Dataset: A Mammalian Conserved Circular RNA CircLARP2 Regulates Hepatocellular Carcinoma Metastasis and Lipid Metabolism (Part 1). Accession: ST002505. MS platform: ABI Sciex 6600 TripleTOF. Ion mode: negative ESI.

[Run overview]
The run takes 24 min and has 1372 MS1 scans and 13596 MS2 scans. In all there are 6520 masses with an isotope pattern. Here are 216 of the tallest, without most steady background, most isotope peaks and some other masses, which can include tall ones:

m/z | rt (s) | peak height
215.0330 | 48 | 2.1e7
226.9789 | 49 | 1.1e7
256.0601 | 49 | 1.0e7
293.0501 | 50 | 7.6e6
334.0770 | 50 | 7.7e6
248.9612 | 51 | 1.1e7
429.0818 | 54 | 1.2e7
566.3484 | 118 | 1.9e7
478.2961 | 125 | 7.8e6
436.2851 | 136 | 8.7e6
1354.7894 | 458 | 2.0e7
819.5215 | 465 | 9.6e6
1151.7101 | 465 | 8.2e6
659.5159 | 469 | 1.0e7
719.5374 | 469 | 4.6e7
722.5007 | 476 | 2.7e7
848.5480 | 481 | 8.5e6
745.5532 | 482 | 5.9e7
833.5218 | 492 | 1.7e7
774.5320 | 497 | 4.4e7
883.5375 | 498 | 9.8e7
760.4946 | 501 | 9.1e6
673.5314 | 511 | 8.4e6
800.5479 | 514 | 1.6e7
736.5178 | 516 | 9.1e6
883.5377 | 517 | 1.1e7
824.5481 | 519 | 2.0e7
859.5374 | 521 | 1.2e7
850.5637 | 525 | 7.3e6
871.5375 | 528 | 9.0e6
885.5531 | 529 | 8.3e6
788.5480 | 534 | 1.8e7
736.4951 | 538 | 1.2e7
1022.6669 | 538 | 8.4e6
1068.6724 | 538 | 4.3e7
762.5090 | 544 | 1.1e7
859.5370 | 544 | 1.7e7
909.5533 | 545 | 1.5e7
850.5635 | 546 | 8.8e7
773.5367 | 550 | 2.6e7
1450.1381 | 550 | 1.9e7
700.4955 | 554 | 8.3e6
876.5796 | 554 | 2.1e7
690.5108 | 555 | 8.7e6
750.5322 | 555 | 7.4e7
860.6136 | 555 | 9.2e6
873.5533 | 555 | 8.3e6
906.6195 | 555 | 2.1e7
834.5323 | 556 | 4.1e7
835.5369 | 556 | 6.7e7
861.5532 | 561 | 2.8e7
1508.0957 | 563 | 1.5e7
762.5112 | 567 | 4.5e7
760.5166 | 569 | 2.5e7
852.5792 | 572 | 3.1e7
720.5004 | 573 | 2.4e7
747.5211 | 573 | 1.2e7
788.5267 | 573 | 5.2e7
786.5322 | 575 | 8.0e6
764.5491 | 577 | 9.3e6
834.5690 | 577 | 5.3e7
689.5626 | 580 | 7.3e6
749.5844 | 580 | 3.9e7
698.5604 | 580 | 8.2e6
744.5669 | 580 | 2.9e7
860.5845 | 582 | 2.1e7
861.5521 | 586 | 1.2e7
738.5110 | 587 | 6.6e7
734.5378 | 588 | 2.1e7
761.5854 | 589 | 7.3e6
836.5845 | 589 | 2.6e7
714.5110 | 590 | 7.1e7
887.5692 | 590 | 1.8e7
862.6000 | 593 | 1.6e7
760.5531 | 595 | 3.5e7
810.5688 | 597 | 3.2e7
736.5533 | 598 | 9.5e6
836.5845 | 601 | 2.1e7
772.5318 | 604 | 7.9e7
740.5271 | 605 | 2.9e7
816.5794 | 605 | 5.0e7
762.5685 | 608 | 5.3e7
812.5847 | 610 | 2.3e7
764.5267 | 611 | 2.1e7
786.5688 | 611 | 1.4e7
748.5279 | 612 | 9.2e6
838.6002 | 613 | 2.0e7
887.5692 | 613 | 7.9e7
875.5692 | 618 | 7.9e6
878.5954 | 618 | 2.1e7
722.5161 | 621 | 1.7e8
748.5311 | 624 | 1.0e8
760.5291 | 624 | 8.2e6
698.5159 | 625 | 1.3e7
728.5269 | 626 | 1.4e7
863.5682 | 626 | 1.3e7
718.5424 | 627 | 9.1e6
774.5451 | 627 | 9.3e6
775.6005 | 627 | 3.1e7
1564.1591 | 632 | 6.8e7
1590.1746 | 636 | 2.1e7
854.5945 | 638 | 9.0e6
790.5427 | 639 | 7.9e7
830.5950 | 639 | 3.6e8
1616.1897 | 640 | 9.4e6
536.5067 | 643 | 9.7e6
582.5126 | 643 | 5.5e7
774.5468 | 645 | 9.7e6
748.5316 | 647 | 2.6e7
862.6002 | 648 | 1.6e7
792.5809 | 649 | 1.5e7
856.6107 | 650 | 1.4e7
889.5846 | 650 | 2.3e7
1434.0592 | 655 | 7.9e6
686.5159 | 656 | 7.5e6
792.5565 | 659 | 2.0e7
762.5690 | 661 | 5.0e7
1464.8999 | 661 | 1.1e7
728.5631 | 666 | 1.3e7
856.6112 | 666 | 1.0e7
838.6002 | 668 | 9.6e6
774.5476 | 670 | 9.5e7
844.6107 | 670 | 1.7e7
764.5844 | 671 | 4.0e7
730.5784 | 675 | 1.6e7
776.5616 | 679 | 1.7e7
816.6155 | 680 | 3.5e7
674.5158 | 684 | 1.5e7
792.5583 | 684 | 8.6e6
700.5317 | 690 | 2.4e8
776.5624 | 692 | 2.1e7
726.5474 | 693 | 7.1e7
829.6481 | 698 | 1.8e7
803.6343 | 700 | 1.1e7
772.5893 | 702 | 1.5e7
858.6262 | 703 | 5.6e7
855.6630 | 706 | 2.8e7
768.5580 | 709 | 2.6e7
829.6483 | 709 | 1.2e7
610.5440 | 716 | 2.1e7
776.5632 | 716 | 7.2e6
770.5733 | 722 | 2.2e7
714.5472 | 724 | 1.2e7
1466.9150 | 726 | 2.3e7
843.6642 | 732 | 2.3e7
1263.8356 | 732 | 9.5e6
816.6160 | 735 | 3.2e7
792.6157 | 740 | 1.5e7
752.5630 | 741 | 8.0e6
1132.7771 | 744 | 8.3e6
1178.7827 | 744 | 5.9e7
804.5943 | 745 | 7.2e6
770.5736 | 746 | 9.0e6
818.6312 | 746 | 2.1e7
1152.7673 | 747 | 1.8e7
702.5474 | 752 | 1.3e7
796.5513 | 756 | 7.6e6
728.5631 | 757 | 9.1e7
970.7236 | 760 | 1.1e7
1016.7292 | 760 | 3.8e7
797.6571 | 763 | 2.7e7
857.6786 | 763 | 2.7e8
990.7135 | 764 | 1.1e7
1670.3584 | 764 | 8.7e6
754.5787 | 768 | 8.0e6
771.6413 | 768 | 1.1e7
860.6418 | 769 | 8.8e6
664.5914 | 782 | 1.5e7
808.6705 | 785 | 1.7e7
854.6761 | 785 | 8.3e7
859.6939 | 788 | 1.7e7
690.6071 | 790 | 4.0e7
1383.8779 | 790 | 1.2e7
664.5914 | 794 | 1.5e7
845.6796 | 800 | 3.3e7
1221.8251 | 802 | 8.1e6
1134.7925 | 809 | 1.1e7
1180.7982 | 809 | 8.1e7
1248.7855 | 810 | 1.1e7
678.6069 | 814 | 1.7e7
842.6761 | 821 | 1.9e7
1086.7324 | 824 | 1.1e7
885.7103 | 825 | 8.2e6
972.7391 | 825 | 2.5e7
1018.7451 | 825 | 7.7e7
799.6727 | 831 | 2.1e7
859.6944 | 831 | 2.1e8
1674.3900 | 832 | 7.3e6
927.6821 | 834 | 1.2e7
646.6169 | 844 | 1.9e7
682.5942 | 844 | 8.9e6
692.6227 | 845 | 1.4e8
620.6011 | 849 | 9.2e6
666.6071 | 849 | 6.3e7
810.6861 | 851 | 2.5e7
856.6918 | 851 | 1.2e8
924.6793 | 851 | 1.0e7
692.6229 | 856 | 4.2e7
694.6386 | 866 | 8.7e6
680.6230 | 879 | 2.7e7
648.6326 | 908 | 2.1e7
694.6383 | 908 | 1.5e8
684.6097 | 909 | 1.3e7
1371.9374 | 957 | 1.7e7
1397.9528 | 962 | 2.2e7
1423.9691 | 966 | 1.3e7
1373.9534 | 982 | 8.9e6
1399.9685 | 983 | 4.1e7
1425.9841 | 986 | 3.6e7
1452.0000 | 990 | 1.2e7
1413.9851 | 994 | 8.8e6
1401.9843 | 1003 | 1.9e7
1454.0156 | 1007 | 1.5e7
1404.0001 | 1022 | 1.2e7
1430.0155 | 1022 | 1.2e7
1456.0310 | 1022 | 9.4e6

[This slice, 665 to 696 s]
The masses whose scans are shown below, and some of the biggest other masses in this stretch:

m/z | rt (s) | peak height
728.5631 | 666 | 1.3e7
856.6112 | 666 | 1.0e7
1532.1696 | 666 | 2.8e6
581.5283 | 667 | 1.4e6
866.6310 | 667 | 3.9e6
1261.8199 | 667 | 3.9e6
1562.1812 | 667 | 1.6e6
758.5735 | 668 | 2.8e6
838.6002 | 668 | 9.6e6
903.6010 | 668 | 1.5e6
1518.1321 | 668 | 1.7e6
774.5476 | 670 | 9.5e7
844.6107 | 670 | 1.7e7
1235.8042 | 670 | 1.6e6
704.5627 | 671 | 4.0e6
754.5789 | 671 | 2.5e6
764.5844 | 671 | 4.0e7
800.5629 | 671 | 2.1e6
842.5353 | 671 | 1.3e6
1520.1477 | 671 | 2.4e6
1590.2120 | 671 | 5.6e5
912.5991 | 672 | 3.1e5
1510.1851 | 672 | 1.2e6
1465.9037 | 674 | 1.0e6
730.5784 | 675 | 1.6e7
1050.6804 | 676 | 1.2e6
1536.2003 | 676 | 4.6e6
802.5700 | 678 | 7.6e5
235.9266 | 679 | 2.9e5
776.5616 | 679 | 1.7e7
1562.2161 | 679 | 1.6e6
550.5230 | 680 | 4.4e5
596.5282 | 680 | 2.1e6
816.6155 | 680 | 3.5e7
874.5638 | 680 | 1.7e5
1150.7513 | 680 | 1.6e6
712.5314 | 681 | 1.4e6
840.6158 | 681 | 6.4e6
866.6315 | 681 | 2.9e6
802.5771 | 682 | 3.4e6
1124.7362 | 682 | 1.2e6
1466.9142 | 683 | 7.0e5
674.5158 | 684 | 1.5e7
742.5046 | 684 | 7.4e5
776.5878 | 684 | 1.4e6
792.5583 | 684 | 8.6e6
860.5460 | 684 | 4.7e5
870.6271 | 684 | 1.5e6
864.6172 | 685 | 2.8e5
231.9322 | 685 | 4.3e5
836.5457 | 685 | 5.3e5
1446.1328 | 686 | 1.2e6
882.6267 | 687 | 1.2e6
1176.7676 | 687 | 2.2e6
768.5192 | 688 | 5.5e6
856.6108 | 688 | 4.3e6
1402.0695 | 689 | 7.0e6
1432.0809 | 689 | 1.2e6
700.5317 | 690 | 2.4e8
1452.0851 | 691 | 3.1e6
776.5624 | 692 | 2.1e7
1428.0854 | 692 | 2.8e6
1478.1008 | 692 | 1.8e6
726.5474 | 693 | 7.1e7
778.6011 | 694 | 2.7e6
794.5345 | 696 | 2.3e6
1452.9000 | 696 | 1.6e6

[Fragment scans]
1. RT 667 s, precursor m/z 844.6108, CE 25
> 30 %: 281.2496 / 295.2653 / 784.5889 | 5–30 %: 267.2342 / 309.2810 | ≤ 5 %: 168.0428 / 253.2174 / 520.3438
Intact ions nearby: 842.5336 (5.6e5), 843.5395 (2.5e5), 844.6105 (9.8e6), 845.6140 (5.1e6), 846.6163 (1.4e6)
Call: Lipid: PC 18:1_19:1 (C45H86NO8P, [M+HCOO]-).
Assigned peaks:
267.2342 C17H31O2-
281.2496 C18H33O2-
295.2653 C19H35O2-
309.2810 C20H37O2-
784.5889 C44H83NO8P- loss of C2H4O2

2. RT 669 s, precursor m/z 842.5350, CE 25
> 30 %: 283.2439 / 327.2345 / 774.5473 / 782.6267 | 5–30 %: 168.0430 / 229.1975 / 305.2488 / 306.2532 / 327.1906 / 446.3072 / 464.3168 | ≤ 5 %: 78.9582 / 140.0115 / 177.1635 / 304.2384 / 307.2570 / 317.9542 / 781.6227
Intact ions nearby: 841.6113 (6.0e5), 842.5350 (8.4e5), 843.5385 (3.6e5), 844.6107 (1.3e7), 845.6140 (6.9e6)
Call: Tentatively the lipid PE O-40:7 (C45H78NO7P, [M-H+HCOONa]-). This ion alone may not settle the call.
Assigned peaks:
229.1975 C17H25-
283.2439 C21H31-
305.2488 C20H33O2-
327.2345 C22H31O2-
446.3072 C30H40NO2-
774.5473 C45H77NO7P- loss of CHNaO2

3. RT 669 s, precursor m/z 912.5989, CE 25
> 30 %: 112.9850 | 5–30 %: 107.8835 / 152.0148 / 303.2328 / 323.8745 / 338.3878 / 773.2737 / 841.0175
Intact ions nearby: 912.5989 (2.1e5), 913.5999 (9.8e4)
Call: Elutes with scan 1, and together they fit one molecule, C45H86NO8P, as [M+HCOO]- there and [M+HCOO+HCOONa]- here. The ion is then C47H88NNaO12P-.

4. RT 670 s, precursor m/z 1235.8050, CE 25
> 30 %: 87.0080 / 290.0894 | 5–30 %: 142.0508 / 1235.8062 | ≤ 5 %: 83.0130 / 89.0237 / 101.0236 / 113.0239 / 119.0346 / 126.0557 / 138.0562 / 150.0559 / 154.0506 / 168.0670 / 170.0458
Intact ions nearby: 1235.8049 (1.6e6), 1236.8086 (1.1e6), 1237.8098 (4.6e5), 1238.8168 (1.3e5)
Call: Ion C63H115N2O21-, likely [M-H]- of C63H116N2O21; structure open. Class: Sphingolipids.
Assigned peaks:
113.0239 C5H5O3-
142.0508 C6H8NO3-
170.0458 C7H8NO4-
290.0894 C11H16NO8-
1235.8062 C63H115N2O21- (precursor)
Candidates for C63H116N2O21 [M-H]-, with the chance of each:
GM3 d18:1/22:0, CCCCCCCCCCCCCC=CC(O)C(COC1OC(CO)C(OC2OC(CO)C(O)C(OC3(C(=O)O)CC(O)C(NC(C)=O)C(C(O)C(O)CO)O3)C2O)C(O)C1O)NC(=O)CCCCCCCCCCCCCCCCCCCCC 0.20
GM3 d20:0/20:1, CCCCCCCCC=CCCCCCCCCCC(=O)NC(COC1OC(CO)C(OC2OC(CO)C(O)C(OC3(C(=O)O)CC(O)C(NC(C)=O)C(C(O)C(O)CO)O3)C2O)C(O)C1O)C(O)CCCCCCCCCCCCCCCCC 0.15
CCCCCCCCCCCCCCCCCC=CC(O)C(COC1OC(CO)C(OC2OC(CO)C(O)C(OC3(C(=O)O)CC(O)C(NC(C)=O)C(C(O)C(O)CO)O3)C2O)C(O)C1O)NC(=O)CCCCCCCCCCCCCCCCC 0.04
CCCCCCCCCCCCCCCCCCCC=CC(O)C(COC1OC(CO)C(OC2OC(CO)C(O)C(OC3(C(=O)O)CC(O)C(NC(C)=O)C(C(O)C(O)CO)O3)C2O)C(O)C1O)NC(=O)CCCCCCCCCCCCCCC 0.04
CCCCCCCCCCCC=CC(O)C(COC1OC(CO)C(OC2OC(CO)C(O)C(OC3(C(=O)O)CC(O)C(NC(C)=O)C(C(O)C(O)CO)O3)C2O)C(O)C1O)NC(=O)CCCCCCCCCCCCCCCCCCCCCCC 0.03
something else 0.54

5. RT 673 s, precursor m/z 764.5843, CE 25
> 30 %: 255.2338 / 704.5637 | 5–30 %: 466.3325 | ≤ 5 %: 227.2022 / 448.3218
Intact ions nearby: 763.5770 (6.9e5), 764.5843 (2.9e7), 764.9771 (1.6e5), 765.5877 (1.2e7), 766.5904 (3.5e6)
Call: Ion C41H83NO9P-, likely [M+HCOO]- of C40H82NO7P; structure open. Class: Glycerophospholipids.
Assigned peaks:
255.2338 C16H31O2-
466.3325 C23H49NO6P-
704.5637 C39H79NO7P- loss of C2H4O2

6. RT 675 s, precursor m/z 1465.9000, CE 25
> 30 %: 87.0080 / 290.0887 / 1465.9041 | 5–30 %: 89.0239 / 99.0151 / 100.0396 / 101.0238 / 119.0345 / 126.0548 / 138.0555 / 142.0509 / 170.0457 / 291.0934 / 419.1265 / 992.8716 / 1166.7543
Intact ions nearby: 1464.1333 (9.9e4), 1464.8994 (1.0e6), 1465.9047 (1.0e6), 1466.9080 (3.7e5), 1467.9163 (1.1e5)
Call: Ion C73H130N3O26-, likely [M-H]- of C73H131N3O26; structure open. The selected precursor is its M+1 isotope peak.

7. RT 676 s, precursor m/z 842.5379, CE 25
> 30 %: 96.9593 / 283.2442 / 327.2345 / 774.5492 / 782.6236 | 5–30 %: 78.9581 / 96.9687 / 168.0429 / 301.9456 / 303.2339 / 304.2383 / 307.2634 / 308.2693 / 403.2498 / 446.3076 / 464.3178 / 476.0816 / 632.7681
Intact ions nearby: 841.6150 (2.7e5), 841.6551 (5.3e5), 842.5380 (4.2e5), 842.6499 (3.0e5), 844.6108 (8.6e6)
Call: Best ion formula, uncertain: C46H78NNaO9P-. This ion alone may not settle the call.
Assigned peaks:
283.2442 C21H31-
303.2339 C20H31O2-
307.2634 C18H36NaO2-
327.2345 C22H31O2-
403.2498 C24H35O5-
446.3076 C30H40NO2-
464.3178 C30H42NO3-
774.5492 C45H77NO7P- loss of CHNaO2

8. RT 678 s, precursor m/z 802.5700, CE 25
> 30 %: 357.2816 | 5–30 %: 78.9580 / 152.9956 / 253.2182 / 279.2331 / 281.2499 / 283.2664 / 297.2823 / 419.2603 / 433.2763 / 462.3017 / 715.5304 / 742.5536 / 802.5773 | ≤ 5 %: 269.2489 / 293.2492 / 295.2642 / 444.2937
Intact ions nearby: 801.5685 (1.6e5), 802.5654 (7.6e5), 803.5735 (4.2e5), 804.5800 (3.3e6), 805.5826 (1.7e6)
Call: Likely the lipid PE O-42:8 (C47H80NO7P, [M-H]-). The selected precursor is its M+2 isotope peak.

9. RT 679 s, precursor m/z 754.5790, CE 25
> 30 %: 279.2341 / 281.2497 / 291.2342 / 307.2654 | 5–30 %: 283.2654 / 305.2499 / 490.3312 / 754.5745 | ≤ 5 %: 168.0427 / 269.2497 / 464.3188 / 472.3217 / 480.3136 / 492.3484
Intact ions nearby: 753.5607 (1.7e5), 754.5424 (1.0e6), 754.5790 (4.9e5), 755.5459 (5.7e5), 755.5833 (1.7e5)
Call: Ion C43H81NO7P-, likely [M-H]- of C43H82NO7P; structure open. Class: Glycerophospholipids. The spectrum may be mixed.
Assigned peaks:
279.2341 C18H31O2-
281.2497 C18H33O2-
283.2654 C18H35O2-
291.2342 C19H31O2-
305.2499 C20H33O2-
307.2654 C20H35O2-
490.3312 C25H49NO6P-
492.3484 C25H51NO6P-
754.5745 C43H81NO7P- (precursor)

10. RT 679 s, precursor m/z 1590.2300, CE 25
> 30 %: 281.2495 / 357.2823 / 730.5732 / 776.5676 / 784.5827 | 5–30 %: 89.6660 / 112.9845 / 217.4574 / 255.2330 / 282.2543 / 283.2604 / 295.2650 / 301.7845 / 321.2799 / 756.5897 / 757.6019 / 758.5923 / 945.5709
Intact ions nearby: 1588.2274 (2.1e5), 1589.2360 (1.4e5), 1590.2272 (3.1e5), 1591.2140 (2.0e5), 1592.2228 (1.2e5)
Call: Likely the lipid PC O-38:4 (C46H86NO7P, [2M-H]-). This ion alone may not settle the call.
Assigned peaks:
255.2330 C16H31O2-
281.2495 C18H33O2-
295.2650 C19H35O2-

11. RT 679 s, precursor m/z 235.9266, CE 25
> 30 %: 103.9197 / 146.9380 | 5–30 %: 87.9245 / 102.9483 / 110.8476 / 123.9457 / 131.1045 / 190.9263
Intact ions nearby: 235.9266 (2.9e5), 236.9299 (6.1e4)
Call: Reads as inorganic or metal-containing ion.

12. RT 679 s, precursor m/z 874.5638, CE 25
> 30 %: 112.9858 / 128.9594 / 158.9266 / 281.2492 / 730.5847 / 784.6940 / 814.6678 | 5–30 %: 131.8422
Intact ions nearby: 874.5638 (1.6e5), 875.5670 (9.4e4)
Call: Best ion formula, uncertain: C49H81NO10P-. Much of the strong signal is not assigned to this ion.

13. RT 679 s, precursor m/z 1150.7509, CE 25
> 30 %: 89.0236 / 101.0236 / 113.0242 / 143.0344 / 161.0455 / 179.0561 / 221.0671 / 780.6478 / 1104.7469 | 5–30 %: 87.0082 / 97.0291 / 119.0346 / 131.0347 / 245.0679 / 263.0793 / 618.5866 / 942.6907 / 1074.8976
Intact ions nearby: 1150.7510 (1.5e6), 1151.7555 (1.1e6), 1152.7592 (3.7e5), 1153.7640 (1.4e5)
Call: Ion formula C59H108NO20-; adduct and structure open. Class: Sphingolipids. This scan alone may not settle the call.
Assigned peaks:
87.0082 C3H3O3-
97.0291 C5H5O2-
113.0242 C5H5O3-
119.0346 C4H7O4-
131.0347 C5H7O4-
161.0455 C6H9O5-
179.0561 C6H11O6-
221.0671 C8H13O7-
245.0679 C10H13O7-
942.6907 C52H96NO13-
1104.7469 C58H106NO18- loss of CH2O2

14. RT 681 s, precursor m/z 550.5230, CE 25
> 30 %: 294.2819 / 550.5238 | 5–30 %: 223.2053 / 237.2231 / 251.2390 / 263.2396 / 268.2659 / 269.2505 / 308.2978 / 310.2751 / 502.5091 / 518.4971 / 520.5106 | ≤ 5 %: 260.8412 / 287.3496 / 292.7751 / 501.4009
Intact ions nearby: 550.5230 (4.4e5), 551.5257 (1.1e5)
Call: Level 3: C35H69NO3 | [M-H]- | Cer 35:1;O2 or isomer. (ceramide).
Assigned peaks:
237.2231 C16H29O-
251.2390 C17H31O-
263.2396 C18H31O-
268.2659 C17H34NO-
269.2505 C17H33O2-
294.2819 C19H36NO-
518.4971 C34H64NO2- loss of CH4O
520.5106 C34H66NO2- loss of CH2O
550.5238 C35H68NO3- (precursor)

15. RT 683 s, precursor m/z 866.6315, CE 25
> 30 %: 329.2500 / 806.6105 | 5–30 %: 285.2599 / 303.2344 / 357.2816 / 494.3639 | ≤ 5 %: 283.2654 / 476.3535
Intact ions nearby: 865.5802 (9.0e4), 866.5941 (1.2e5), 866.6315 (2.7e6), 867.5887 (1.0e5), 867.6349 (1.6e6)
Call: Tentatively the lipid PC O-40:5 (C48H88NO7P, [M+HCOO]-).
Assigned peaks:
285.2599 C21H33-
303.2344 C20H31O2-
329.2500 C22H33O2-
357.2816 C24H37O2-
494.3639 C25H53NO6P-
806.6105 C47H85NO7P- loss of C2H4O2

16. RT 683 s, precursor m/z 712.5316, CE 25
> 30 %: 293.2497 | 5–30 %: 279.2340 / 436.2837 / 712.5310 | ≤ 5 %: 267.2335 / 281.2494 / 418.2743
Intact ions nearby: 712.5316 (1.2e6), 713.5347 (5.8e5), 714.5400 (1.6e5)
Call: Best ion formula, uncertain: C40H75NO7P-.
Assigned peaks:
279.2340 C18H31O2-
281.2494 C18H33O2-
293.2497 C19H33O2-
436.2837 C21H43NO6P-
712.5310 C40H75NO7P- (precursor)

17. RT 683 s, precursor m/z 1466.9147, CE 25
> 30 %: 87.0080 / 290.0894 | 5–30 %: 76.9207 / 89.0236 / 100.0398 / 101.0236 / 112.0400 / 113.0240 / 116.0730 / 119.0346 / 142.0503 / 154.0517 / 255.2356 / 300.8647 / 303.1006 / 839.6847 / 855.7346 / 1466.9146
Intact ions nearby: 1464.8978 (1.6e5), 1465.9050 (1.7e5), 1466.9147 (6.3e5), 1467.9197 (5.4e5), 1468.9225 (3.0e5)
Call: Tentatively GM2 d20:1/22:0, CCCCCCCCCCCCCCCC=CC(O)C(COC1OC(CO)C(OC2OC(CO)C(OC3OC(CO)C(O)C(O)C3NC(C)=O)C(OC3(C(=O)O)CC(O)C(NC(C)=O)C(C(O)C(O)CO)O3)C2O)C(O)C1O)NC(=O)CCCCCCCCCCCCCCCCCCCCC or a related isomer (C73H133N3O26, [M-H]-).
Assigned peaks:
100.0398 C4H6NO2-
112.0400 C5H6NO2-
113.0240 C5H5O3-
116.0730 C5H10NO2-
119.0346 C4H7O4-
154.0517 C7H8NO3-
290.0894 C11H16NO8-
303.1006 C15H15N2O5-
1466.9146 C73H132N3O26- (precursor)

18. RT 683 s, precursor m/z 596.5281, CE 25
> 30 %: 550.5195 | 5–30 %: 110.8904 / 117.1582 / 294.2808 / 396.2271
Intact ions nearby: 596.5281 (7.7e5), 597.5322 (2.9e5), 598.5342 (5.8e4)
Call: Appears at about the same time as scan 14, and the two masses fit one molecule, C35H69NO3, as [M-H]- there and [M+HCOO]- here. The ion is then C36H70NO5-.

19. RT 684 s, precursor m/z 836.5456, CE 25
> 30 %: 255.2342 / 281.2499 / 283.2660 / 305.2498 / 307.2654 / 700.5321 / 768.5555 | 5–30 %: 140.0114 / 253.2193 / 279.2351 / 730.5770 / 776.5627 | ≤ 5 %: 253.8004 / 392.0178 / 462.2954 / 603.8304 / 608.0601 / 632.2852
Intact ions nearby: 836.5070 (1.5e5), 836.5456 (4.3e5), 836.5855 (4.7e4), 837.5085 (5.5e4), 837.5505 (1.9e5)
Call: Tentatively the lipid PE 38:3 (C43H80NO8P, [M-H+HCOONa]-). This ion alone may not settle the call.
Assigned peaks:
255.2342 C16H31O2-
281.2499 C18H33O2-
283.2660 C18H35O2-
305.2498 C20H33O2-
307.2654 C20H35O2-
700.5321 C39H75NO7P- loss of C5H5NaO3

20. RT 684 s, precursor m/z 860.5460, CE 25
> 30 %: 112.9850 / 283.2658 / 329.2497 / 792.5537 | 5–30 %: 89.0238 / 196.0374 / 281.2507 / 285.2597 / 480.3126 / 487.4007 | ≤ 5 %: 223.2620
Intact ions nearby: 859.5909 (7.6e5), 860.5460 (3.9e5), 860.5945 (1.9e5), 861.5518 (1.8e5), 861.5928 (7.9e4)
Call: Tentatively the lipid PE 40:5 (C45H80NO8P, [M-H+HCOONa]-). This ion alone may not settle the call.
Assigned peaks:
89.0238 C3H5O3-
112.9850 C2H2NaO4-
283.2658 C18H35O2-
285.2597 C21H33-
329.2497 C22H33O2-
487.4007 C28H55O6-

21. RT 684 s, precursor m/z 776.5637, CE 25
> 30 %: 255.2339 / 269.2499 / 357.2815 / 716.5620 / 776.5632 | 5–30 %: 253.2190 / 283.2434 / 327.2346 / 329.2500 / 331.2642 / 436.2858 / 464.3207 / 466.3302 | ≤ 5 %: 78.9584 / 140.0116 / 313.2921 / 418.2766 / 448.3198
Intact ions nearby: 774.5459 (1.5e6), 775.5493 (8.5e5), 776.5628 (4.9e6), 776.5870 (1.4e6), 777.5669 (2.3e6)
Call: Ion C45H79NO7P-, likely [M-H]- of C45H80NO7P; structure open. Class: Glycerophospholipids. This scan alone may not settle the call.
Assigned peaks:
253.2190 C16H29O2-
255.2339 C16H31O2-
269.2499 C17H33O2-
283.2434 C21H31-
327.2346 C22H31O2-
329.2500 C22H33O2-
357.2815 C24H37O2-
436.2858 C21H43NO6P-
776.5632 C45H79NO7P- (precursor)

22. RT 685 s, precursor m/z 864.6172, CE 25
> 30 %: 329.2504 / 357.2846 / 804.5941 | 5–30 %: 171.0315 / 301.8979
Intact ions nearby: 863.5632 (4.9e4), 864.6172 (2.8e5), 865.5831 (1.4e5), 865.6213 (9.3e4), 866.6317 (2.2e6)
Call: Ion C49H87NO9P-, likely [M+HCOO]- of C48H86NO7P; structure open. This scan alone may not settle the call.
Assigned peaks:
171.0315 C7H7O5-
329.2504 C22H33O2-
804.5941 C47H83NO7P- loss of C2H4O2

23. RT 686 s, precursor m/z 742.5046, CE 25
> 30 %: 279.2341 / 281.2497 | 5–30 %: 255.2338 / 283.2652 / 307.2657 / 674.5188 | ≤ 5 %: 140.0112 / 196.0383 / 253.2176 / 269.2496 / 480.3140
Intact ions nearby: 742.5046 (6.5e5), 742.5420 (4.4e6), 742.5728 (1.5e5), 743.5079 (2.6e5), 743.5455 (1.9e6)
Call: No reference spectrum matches. Tentative formulas, best first: C42H68N3O8- 0.36. The spectrum may be mixed.

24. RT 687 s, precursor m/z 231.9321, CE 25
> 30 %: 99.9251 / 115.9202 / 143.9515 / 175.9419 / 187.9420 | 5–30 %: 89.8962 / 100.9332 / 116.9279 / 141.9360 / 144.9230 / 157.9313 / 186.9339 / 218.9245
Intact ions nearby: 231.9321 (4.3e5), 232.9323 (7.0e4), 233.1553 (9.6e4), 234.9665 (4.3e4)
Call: Reads as inorganic or metal-containing ion.

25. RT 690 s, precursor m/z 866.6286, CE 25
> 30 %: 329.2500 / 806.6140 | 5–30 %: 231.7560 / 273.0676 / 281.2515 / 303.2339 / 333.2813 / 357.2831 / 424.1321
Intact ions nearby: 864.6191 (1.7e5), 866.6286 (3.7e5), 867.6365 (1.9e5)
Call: Tentatively the lipid PC O-40:5 (C48H88NO7P, [M+HCOO]-).
Assigned peaks:
303.2339 C20H31O2-
329.2500 C22H33O2-
333.2813 C22H37O2-

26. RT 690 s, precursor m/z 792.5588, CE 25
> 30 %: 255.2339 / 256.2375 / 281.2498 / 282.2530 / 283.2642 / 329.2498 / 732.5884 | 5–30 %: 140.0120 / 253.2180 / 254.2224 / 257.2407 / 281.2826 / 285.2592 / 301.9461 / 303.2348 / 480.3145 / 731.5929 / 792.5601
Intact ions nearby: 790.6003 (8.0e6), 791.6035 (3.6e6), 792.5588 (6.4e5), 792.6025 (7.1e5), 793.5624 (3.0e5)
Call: Elutes with scan 20, and the two masses fit one molecule, C45H80NO8P, as [M-H+HCOONa]- there and [M-H]- here. The ion is then C45H79NO8P-.

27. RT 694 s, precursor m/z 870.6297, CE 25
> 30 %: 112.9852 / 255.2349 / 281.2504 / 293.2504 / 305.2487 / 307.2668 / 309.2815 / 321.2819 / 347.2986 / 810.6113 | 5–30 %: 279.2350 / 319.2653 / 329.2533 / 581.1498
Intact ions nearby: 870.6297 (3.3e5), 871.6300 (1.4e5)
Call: Ion formula C48H89NO10P-; adduct and structure open. Class: Glycerophospholipids.
Assigned peaks:
281.2504 C18H33O2-
293.2504 C19H33O2-
305.2487 C20H33O2-
309.2815 C20H37O2-
319.2653 C21H35O2-
321.2819 C21H37O2-

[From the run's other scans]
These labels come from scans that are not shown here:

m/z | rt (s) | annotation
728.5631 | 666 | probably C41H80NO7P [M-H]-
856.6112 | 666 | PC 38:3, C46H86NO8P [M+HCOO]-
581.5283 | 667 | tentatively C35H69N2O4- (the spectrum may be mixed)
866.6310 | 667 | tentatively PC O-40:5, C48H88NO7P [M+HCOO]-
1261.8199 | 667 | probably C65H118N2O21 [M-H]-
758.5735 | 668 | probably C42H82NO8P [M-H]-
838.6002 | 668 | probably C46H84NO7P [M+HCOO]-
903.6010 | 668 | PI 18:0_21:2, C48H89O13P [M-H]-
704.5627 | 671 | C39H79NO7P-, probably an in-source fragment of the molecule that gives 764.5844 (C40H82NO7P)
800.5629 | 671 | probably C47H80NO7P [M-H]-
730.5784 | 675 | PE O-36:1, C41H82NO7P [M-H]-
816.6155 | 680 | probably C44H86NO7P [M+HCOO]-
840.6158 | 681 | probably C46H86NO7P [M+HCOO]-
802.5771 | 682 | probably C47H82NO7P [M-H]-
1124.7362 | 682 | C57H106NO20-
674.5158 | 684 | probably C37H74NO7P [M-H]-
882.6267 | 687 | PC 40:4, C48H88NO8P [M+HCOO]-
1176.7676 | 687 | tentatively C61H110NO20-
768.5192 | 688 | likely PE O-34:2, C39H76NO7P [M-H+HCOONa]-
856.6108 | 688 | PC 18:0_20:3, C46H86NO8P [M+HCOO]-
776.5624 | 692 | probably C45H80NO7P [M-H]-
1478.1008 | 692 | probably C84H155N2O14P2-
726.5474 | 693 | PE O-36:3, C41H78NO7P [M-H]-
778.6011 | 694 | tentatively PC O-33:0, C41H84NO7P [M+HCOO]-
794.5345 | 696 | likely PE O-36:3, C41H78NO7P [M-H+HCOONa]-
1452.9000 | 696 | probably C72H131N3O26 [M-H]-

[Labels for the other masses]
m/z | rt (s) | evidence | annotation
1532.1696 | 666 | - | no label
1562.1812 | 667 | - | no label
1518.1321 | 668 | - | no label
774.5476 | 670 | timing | probably [M-H]- of the molecule that gives 842.5353 (tentatively PE O-40:7)
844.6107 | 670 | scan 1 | PC 18:1_19:1, C45H86NO8P [M+HCOO]-
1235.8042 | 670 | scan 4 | probably C63H116N2O21 [M-H]-
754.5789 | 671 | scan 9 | probably C43H82NO7P [M-H]- (the spectrum may be mixed)
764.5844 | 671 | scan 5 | probably C40H82NO7P [M+HCOO]-
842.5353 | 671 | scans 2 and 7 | tentatively PE O-40:7, C45H78NO7P [M-H+HCOONa]-
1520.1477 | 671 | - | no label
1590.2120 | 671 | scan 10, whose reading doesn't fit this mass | no label
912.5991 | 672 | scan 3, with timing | probably [M+HCOO+HCOONa]- of the molecule that gives 844.6107 (PC 18:1_19:1)
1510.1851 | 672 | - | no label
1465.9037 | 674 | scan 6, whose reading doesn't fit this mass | no label
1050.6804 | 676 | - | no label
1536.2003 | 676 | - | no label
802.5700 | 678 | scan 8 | perhaps an isotope peak of C47H79NO7P-
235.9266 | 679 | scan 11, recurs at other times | probably an inorganic or metal-containing ion (perhaps background, or a peak's tail)
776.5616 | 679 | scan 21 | probably C45H80NO7P [M-H]-
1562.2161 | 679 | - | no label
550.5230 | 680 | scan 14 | tentatively Cer 35:1;O2 or an isomer, C35H69NO3 [M-H]-
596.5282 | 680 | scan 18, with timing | probably [M+HCOO]- of the molecule that gives 550.5230 (tentatively Cer 35:1;O2 or an isomer)
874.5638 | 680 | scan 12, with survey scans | probably an isotope peak of 872.5678, and not the ion that its scan alone suggests
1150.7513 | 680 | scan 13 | probably C59H108NO20-
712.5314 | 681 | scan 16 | tentatively C40H75NO7P-
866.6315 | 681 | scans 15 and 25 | tentatively PC O-40:5, C48H88NO7P [M+HCOO]-
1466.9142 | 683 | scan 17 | tentatively GM2 d20:1/22:0 or an isomer, C73H133N3O26 [M-H]-
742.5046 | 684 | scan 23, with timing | probably [M-H+HCOONa]- of the molecule that gives 674.5158 (C37H74NO7P)
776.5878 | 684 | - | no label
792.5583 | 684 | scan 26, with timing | probably [M-H]- of the molecule that gives 860.5460 (tentatively PE 40:5)
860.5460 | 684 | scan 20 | tentatively PE 40:5, C45H80NO8P [M-H+HCOONa]-
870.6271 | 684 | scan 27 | C48H89NO10P-
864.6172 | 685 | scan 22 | probably C48H86NO7P [M+HCOO]-
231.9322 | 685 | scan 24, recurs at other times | probably an inorganic or metal-containing ion (perhaps background, or a peak's tail)
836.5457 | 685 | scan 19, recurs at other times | tentatively PE 38:3, C43H80NO8P [M-H+HCOONa]- (perhaps background, or a peak's tail)
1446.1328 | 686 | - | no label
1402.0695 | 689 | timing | probably [2M-H]- of the molecule that gives 768.5192 (likely PE O-34:2)
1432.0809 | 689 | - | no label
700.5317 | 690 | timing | probably [M-H]- of the molecule that gives 768.5192 (likely PE O-34:2)
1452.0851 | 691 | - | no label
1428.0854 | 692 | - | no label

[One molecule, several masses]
- At 670 s, 2 masses probably come from one molecule, PC 18:1_19:1 (C45H86NO8P): 844.6107 [M+HCOO]- and 912.5991 [M+HCOO+HCOONa]-.
- At 671 s, 2 masses probably come from one molecule, tentatively PE O-40:7 (C45H78NO7P): 842.5353 [M-H+HCOONa]- and 774.5476 [M-H]-.
- At 671 s, 2 masses probably come from one molecule, C40H82NO7P: 764.5844 [M+HCOO]- and 704.5627 fragment.
- At 680 s, 2 masses probably come from one molecule, tentatively Cer 35:1;O2 or an isomer (C35H69NO3): 550.5230 [M-H]- and 596.5282 [M+HCOO]-.
- At 684 s, 2 masses probably come from one molecule, tentatively PE 40:5 (C45H80NO8P): 860.5460 [M-H+HCOONa]- and 792.5583 [M-H]-.
- At 684 s, 2 masses probably come from one molecule, C37H74NO7P: 674.5158 [M-H]- and 742.5046 [M-H+HCOONa]-.
- At 688 s, 3 masses probably come from one molecule, likely PE O-34:2 (C39H76NO7P): 768.5192 [M-H+HCOONa]-, 700.5317 [M-H]- and 1402.0695 [2M-H]-.